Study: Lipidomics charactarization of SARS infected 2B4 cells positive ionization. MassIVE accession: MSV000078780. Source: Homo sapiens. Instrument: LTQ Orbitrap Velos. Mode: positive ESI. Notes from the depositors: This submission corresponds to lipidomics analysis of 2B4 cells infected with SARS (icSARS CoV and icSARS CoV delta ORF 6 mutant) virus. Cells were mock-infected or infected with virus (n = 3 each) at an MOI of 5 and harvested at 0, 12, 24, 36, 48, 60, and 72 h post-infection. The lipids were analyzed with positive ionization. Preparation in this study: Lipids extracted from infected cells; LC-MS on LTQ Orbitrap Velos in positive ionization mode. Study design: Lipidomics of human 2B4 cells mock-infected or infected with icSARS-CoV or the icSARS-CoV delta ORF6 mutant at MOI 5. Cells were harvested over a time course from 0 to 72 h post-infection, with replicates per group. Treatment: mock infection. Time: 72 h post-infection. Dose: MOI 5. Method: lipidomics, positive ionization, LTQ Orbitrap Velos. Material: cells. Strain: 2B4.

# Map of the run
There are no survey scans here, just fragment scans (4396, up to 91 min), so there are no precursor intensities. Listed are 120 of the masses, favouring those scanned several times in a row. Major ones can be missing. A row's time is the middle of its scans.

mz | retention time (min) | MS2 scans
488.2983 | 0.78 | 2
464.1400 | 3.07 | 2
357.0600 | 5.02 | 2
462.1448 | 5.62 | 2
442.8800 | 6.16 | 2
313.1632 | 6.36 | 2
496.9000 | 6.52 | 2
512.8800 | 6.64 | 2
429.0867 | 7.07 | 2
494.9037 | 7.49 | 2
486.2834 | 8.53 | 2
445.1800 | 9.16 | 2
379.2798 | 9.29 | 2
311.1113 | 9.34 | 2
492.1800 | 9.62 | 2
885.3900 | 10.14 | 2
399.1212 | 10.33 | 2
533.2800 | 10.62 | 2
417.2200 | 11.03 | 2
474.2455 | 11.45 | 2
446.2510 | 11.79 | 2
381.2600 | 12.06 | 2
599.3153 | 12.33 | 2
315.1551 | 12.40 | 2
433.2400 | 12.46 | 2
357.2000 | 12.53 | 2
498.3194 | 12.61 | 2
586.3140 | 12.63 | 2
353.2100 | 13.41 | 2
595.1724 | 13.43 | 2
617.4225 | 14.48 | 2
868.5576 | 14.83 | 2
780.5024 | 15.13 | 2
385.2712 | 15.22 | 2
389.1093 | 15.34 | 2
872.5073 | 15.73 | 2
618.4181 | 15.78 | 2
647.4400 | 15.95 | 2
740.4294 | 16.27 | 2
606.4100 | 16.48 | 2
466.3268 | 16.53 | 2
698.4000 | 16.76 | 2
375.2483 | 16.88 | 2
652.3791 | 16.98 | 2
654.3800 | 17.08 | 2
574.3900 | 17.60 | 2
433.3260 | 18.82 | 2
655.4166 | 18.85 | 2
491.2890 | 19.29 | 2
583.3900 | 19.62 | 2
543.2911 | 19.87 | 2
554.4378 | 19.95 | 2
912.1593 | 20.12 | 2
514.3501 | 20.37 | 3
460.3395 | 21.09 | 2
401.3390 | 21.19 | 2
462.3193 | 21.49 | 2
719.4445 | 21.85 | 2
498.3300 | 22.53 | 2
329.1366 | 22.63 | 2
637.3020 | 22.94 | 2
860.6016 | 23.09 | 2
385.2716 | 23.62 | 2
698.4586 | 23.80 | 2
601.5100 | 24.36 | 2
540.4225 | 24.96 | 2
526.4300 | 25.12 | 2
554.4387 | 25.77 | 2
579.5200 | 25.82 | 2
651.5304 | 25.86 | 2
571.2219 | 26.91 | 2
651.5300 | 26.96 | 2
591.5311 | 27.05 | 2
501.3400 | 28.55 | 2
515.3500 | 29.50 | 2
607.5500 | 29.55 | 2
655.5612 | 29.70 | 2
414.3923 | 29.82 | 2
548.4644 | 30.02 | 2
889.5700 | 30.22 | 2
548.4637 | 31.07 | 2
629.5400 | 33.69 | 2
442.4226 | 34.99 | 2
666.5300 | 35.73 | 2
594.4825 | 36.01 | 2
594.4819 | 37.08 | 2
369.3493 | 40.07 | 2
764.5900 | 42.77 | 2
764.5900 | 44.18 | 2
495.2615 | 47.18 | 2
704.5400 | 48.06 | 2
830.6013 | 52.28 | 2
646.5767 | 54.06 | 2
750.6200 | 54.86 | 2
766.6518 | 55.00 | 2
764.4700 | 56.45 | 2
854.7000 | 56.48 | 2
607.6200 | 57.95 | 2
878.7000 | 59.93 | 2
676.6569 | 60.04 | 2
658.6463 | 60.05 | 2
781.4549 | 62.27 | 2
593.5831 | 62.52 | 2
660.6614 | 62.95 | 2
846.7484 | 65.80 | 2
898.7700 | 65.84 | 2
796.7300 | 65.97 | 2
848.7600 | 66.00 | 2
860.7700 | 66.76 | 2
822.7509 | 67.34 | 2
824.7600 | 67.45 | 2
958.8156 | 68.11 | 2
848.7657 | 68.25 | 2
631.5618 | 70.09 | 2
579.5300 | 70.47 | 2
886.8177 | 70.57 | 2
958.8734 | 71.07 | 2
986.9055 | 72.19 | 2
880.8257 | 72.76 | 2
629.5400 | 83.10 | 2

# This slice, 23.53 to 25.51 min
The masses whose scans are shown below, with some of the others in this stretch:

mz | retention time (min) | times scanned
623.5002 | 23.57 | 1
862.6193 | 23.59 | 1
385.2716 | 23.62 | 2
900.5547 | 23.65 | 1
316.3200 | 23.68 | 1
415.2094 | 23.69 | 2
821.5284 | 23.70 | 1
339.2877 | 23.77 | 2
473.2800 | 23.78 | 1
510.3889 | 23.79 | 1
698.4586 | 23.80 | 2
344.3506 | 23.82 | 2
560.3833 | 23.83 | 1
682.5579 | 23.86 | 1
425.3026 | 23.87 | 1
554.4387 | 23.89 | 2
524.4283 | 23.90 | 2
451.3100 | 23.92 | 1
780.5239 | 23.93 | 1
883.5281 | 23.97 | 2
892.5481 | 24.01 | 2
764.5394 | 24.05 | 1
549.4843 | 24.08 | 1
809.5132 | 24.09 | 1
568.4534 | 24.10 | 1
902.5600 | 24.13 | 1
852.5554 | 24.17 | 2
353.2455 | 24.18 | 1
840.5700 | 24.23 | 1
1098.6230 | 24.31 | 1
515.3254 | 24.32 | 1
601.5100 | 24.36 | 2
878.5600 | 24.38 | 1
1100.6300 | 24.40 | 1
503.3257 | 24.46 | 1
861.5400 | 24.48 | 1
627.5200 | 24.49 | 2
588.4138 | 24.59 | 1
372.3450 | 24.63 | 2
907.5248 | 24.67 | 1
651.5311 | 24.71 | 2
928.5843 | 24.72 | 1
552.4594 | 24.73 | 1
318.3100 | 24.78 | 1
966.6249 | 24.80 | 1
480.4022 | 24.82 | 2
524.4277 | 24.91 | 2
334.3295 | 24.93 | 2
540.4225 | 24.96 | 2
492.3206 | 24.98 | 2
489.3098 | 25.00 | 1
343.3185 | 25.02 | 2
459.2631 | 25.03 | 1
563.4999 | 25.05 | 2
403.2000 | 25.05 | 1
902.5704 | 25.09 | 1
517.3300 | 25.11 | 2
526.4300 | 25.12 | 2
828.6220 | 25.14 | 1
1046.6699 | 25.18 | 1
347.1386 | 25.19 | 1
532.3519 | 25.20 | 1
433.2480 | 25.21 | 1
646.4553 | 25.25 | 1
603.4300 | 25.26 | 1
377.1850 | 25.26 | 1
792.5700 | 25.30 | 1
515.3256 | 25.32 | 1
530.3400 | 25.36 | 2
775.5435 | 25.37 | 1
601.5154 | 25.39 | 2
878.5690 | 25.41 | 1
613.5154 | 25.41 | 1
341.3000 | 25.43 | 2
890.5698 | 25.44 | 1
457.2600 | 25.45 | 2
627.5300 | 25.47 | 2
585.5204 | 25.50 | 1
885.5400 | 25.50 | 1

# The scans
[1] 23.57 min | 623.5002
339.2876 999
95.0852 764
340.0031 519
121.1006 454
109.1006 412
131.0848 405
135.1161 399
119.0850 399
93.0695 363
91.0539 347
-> C41H67O4+; most likely C41H68O5 as [M+H-H2O]+. No structure assigned. Estimated probability 0.95. Class: Glycerolipids.
Peak formulas, by exact mass: 91.0539 = C7H7+; 93.0695 = C7H9+; 95.0852 = C7H11+; 109.1006 = C8H13+; 119.0850 = C9H11+; 121.1006 = C9H13+; 131.0848 = C10H11+; 135.1161 = C10H15+; 339.2876 = C21H39O3+

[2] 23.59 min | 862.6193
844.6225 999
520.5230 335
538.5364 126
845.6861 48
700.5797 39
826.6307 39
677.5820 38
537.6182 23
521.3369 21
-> Ion formula probably C46H88NO13+.

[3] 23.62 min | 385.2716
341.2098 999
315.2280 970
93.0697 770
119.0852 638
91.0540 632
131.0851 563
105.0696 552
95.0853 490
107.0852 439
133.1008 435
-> The ion is C25H37O3+. Estimated probability 0.94.
Peak formulas, by exact mass: 91.0540 = C7H7+; 93.0697 = C7H9+; 95.0853 = C7H11+; 105.0696 = C8H9+; 107.0852 = C8H11+; 119.0852 = C9H11+; 131.0851 = C10H11+; 133.1008 = C10H13+; 341.2098 = C22H29O3+ (loss of C3H8)

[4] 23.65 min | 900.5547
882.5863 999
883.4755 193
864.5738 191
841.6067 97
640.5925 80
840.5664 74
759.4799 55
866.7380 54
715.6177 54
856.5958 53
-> Ion formula probably C47H83NO13P+. This ion alone may not settle the call.

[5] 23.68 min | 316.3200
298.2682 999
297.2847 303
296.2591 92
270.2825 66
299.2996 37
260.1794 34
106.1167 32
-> Ion formula probably C19H42NO2+. A better scan would help confirm this. Some main peaks are unassigned, so the spectrum may be mixed.

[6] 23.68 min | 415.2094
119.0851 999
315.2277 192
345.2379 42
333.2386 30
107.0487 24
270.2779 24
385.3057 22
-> Ion formula probably C24H31O6+. Estimated probability 0.69.
Possible structures for C24H30O6 [M+H]+ (probability): CCc1ccc(C2OC3COC(c4ccc(CC)cc4)OC3C(C(O)CO)O2)cc1, p=0.13; Dimethyldibenzylidene sorbitol, Cc1ccc(C2OC3COC(c4ccc(C)c(C)c4)OC3C(C(O)CO)O2)cc1C, p=0.10; other, p=0.77
Peak formulas, by exact mass: 119.0851 = C9H11+

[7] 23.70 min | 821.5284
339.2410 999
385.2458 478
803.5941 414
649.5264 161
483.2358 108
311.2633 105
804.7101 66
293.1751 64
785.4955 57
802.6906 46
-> Ion formula probably C46H78O10P+. A better scan would help confirm this.

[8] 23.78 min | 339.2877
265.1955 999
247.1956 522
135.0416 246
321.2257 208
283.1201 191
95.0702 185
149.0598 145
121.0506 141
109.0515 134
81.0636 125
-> The ion is C21H39O3+. A better scan would help confirm this. Some main peaks are unassigned, so the spectrum may be mixed.

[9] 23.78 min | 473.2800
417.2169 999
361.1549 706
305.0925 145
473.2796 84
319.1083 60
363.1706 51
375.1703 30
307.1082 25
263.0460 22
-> C28H42O4P+; most likely C28H41O4P as [M+H]+. No structure assigned. Estimated probability 0.92. Class: Organic phosphoric acids and derivatives.
Possible structures for C28H41O4P [M+H]+ (probability): CC(C)(C)c1cc2c(c(C(C)(C)C)c1)OP(=O)(O)Oc1c-2cc(C(C)(C)C)cc1C(C)(C)C, p=0.49; CCCc1cc2c(c(C(C)(C)C)c1)OP(=O)(O)Oc1c(cc(CCC)cc1C(C)(C)C)CC2, p=0.03; other, p=0.48
Peak formulas, by exact mass: 305.0925 = C16H18O4P+; 319.1083 = C17H20O4P+; 361.1549 = C20H26O4P+; 363.1706 = C20H28O4P+; 417.2169 = C24H34O4P+ (loss of C4H8); 473.2796 = precursor

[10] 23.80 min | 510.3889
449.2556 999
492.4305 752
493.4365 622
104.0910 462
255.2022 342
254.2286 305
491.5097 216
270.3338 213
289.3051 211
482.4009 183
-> Ion formula probably C26H57NO6P+.

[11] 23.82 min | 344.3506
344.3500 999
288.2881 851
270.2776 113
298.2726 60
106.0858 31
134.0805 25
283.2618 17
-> The ion is C21H46NO2+. Estimated probability 0.97.
Peak formulas, by exact mass: 270.2776 = C17H36NO+ (loss of C4H10O); 288.2881 = C17H38NO2+ (loss of C4H8); 344.3500 = precursor

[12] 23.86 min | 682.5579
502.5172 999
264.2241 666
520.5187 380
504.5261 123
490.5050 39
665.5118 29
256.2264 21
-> Likely inorganic or metal-containing ion. Estimated probability 0.80.

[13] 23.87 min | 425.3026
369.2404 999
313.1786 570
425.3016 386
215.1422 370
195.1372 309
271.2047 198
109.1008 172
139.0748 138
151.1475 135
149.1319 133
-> The ion is C28H41O3+. Estimated probability 0.93.
Peak formulas, by exact mass: 109.1008 = C8H13+; 139.0748 = C8H11O2+; 149.1319 = C11H17+; 151.1475 = C11H19+; 195.1372 = C12H19O2+; 215.1422 = C15H19O+; 271.2047 = C19H27O+; 313.1786 = C20H25O3+; 369.2404 = C24H33O3+ (loss of C4H8); 425.3016 = precursor

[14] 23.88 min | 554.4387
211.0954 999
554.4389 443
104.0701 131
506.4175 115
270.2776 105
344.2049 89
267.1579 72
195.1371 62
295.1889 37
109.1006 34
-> Ion formula probably C32H60NO6+. Estimated probability 0.76.
Peak formulas, by exact mass: 104.0701 = C4H10NO2+; 195.1371 = C12H19O2+; 211.0954 = C11H15O4+; 267.1579 = C15H23O4+; 270.2776 = C17H36NO+; 344.2049 = C17H30NO6+; 506.4175 = C31H56NO4+ (loss of CH4O2); 554.4389 = precursor

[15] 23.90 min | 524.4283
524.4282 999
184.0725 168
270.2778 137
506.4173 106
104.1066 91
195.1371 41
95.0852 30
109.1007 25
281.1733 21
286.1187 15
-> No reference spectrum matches. No confident formula. Losses from the precursor: H2O to 506.4173. Low-mass fragments fit 109.1007 C8H13+, 104.1066 C5H14NO+, 95.0852 C7H11+.

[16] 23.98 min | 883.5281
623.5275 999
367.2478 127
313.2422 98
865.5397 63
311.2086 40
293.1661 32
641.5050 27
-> Probably PI 38:6, C47H79O13P, as [M+H]+. A better scan would help confirm this. Estimated probability 0.90.

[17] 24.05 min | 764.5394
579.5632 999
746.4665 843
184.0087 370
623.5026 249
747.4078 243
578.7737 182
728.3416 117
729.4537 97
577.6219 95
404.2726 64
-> Ion formula probably C40H79NO10P+.

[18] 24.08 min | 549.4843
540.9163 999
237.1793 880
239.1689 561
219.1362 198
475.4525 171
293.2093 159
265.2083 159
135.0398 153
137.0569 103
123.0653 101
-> The ion is C35H65O4+. A better scan would help confirm this. Some main peaks are unassigned, so the spectrum may be mixed.

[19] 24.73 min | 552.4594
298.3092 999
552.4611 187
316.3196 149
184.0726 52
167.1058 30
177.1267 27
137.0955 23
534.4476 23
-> Best formula C33H61NO5 as [M+H]+; not identified further.
Peak formulas, by exact mass: 298.3092 = C19H40NO+; 316.3196 = C19H42NO2+; 552.4611 = precursor

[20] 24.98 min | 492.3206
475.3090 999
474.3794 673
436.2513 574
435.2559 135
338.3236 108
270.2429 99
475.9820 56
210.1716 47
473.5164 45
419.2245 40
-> Ion formula probably C28H47NO4P+. This ion alone may not settle the call. Some main peaks are unassigned, so the spectrum may be mixed.

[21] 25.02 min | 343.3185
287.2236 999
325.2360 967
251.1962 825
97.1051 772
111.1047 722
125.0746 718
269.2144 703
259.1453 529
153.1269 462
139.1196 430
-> Ion formula probably C21H43O3+. Some main peaks are unassigned, so the spectrum may be mixed.

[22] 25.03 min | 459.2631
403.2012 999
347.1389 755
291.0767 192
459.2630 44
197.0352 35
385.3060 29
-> Ion formula probably C27H40O4P+. Estimated probability 0.54.
Peak formulas, by exact mass: 291.0767 = C15H16O4P+; 347.1389 = C19H24O4P+; 403.2012 = C23H32O4P+ (loss of C4H8); 459.2630 = precursor

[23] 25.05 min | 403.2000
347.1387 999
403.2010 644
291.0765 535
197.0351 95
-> Ion formula probably C23H32O4P+. Estimated probability 0.60.
Possible structures for C23H31O4P [M+H]+ (probability): Cc1cc2c(c(C(C)(C)C)c1)OP(=O)(O)Oc1c(cc(C)cc1C(C)(C)C)C2, p=0.31; other, p=0.69
Peak formulas, by exact mass: 197.0351 = C9H10O3P+; 291.0765 = C15H16O4P+; 347.1387 = C19H24O4P+ (loss of C4H8); 403.2010 = precursor

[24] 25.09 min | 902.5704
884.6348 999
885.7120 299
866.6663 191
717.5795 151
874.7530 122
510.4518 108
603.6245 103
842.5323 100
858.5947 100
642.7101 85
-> Ion formula probably C47H85NO13P+. This ion alone may not settle the call. Some main peaks are unassigned, so the spectrum may be mixed.

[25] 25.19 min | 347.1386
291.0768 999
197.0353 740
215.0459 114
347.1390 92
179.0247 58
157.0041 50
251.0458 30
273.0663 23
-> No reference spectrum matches. Tentative formulas, best first: C19H24O4P+ 0.79; C20H24ClO3+ 0.11. Top candidate: [M+H]+ of C19H23O4P. If C19H24O4P+: assigned ions: 291.0768 C15H16O4P+, 215.0459 C9H12O4P+, 197.0353 C9H10O3P+, 157.0041 C6H6O3P+. Losses from the precursor: C4H8 to 291.0768.

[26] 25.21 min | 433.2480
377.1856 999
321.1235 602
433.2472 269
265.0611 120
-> C25H38O4P+; most likely C25H37O4P as [M+H]+. No structure assigned. Estimated probability 0.84.
Peak formulas, by exact mass: 265.0611 = C13H14O4P+; 321.1235 = C17H22O4P+; 377.1856 = C21H30O4P+ (loss of C4H8); 433.2472 = precursor

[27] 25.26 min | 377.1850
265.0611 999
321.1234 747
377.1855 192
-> Ion formula probably C21H30O4P+. Estimated probability 0.65. Class: Organic phosphoric acids and derivatives.
Possible structures for C21H29O4P [M+H]+ (probability): bis(4-tert-butylphenyl) methyl phosphate, COP(=O)(Oc1ccc(C(C)(C)C)cc1)Oc1ccc(C(C)(C)C)cc1, p=0.21; bis(2-tert-butylphenyl) methyl phosphate, COP(=O)(Oc1ccccc1C(C)(C)C)Oc1ccccc1C(C)(C)C, p=0.04; other, p=0.75
Peak formulas, by exact mass: 265.0611 = C13H14O4P+; 321.1234 = C17H22O4P+ (loss of C4H8); 377.1855 = precursor

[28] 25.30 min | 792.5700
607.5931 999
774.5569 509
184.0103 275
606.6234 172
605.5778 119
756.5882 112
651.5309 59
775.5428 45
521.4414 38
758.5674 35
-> The ion is C42H83NO10P+. Estimated probability 0.94. Class: Glycerophospholipids. A better scan would help confirm this.
Peak formulas, by exact mass: 651.5309 = C36H76O7P+; 775.5428 = C42H80O10P+ (loss of NH3)

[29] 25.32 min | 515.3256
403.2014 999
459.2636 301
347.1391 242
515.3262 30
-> C31H48O4P+; most likely C31H47O4P as [M+H]+. No structure assigned. Estimated probability 0.85.
Peak formulas, by exact mass: 347.1391 = C19H24O4P+; 403.2014 = C23H32O4P+; 459.2636 = C27H40O4P+ (loss of C4H8); 515.3262 = precursor

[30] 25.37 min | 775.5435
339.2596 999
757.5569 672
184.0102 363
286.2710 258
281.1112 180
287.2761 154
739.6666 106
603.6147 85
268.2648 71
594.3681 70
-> Ion formula probably C42H80O10P+. A better scan would help confirm this. Some main peaks are unassigned, so the spectrum may be mixed.

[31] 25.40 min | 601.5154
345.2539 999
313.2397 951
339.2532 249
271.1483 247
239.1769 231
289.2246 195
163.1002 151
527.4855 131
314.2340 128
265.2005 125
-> The ion is C39H69O4+. A better scan would help confirm this.

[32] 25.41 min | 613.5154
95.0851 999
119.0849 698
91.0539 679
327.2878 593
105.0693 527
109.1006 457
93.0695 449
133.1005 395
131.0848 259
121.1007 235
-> Ion formula probably C40H69O4+.
Peak formulas, by exact mass: 91.0539 = C7H7+; 93.0695 = C7H9+; 95.0851 = C7H11+; 105.0693 = C8H9+; 109.1006 = C8H13+; 119.0849 = C9H11+; 121.1007 = C9H13+; 131.0848 = C10H11+; 133.1005 = C10H13+; 327.2878 = C20H39O3+

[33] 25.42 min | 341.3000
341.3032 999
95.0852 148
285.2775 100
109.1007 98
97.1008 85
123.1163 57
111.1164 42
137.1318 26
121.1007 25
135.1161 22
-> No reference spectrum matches. No confident formula. Low-mass fragments fit 137.1318 C10H17+, 135.1161 C10H15+, 123.1163 C9H15+, 121.1007 C9H13+, 111.1164 C8H15+, 109.1007 C8H13+, 97.1008 C7H13+, 95.0852 C7H11+.

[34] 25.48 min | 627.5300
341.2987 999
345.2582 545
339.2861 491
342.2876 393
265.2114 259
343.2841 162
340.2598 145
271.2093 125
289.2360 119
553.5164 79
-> The ion is C41H71O4+. A better scan would help confirm this. Some main peaks are unassigned, so the spectrum may be mixed.

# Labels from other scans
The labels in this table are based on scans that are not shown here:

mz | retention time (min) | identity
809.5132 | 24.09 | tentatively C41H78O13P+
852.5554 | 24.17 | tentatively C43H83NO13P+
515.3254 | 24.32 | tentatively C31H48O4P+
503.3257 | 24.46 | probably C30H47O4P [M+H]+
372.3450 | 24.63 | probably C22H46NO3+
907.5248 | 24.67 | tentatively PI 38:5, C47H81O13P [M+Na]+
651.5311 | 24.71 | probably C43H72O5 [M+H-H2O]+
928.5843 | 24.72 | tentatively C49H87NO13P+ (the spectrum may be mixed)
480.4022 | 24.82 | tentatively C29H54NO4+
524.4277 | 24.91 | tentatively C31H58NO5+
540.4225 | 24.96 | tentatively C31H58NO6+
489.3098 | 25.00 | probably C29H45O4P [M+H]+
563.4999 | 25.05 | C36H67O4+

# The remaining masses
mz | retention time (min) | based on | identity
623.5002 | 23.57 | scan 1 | probably C41H68O5 [M+H-H2O]+
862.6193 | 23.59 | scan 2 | tentatively C46H88NO13+
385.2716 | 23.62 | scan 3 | C25H37O3+
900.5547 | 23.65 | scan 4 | tentatively C47H83NO13P+
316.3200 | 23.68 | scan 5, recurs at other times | tentatively C19H42NO2+ (the spectrum may be mixed) (perhaps background, or a peak's tail)
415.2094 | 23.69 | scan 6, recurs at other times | tentatively C24H31O6+ (perhaps background, or a peak's tail)
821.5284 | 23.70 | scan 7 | tentatively C46H78O10P+
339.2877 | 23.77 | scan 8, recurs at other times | probably C21H39O3+ (the spectrum may be mixed) (perhaps background, or a peak's tail)
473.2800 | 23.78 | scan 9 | probably C28H41O4P [M+H]+
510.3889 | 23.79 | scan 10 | tentatively C26H57NO6P+
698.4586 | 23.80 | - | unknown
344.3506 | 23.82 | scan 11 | C21H46NO2+
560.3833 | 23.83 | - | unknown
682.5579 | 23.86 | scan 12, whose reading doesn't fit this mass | unknown
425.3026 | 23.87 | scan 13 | C28H41O3+
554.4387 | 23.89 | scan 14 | tentatively C32H60NO6+
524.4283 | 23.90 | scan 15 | unknown
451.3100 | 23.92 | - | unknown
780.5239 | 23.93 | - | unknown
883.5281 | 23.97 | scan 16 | likely PI 38:6, C47H79O13P [M+H]+
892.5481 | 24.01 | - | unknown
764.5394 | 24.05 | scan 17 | tentatively C40H79NO10P+
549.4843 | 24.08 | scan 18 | probably C35H65O4+ (the spectrum may be mixed)
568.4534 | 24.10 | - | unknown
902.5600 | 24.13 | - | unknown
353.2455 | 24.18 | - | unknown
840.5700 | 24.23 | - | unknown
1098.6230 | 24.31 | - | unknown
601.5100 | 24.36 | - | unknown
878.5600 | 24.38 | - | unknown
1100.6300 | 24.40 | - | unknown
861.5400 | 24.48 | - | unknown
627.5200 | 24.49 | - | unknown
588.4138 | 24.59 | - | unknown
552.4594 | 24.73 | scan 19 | probably C33H61NO5 [M+H]+
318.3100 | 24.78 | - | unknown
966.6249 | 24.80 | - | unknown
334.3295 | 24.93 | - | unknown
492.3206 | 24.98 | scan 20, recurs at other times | tentatively C28H47NO4P+ (the spectrum may be mixed) (perhaps background, or a peak's tail)
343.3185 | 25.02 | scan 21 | tentatively C21H43O3+ (the spectrum may be mixed)
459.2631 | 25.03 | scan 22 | tentatively C27H40O4P+
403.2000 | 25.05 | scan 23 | tentatively C23H32O4P+
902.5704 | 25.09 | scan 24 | tentatively C47H85NO13P+ (the spectrum may be mixed)
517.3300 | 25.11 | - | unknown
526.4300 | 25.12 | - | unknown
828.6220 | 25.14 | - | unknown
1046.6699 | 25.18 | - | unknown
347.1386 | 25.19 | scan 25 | unknown
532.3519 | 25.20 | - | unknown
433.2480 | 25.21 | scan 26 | probably C25H37O4P [M+H]+
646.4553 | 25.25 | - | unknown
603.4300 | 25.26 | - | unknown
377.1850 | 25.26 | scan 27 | tentatively C21H30O4P+
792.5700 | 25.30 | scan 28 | probably C42H83NO10P+
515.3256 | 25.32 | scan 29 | probably C31H47O4P [M+H]+
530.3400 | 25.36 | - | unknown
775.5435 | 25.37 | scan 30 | tentatively C42H80O10P+ (the spectrum may be mixed)
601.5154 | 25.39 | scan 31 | probably C39H69O4+
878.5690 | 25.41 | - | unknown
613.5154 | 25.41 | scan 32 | tentatively C40H69O4+
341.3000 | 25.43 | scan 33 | unknown
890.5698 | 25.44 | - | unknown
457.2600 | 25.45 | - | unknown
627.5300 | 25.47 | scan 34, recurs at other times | probably C41H71O4+ (the spectrum may be mixed) (perhaps background, or a peak's tail)
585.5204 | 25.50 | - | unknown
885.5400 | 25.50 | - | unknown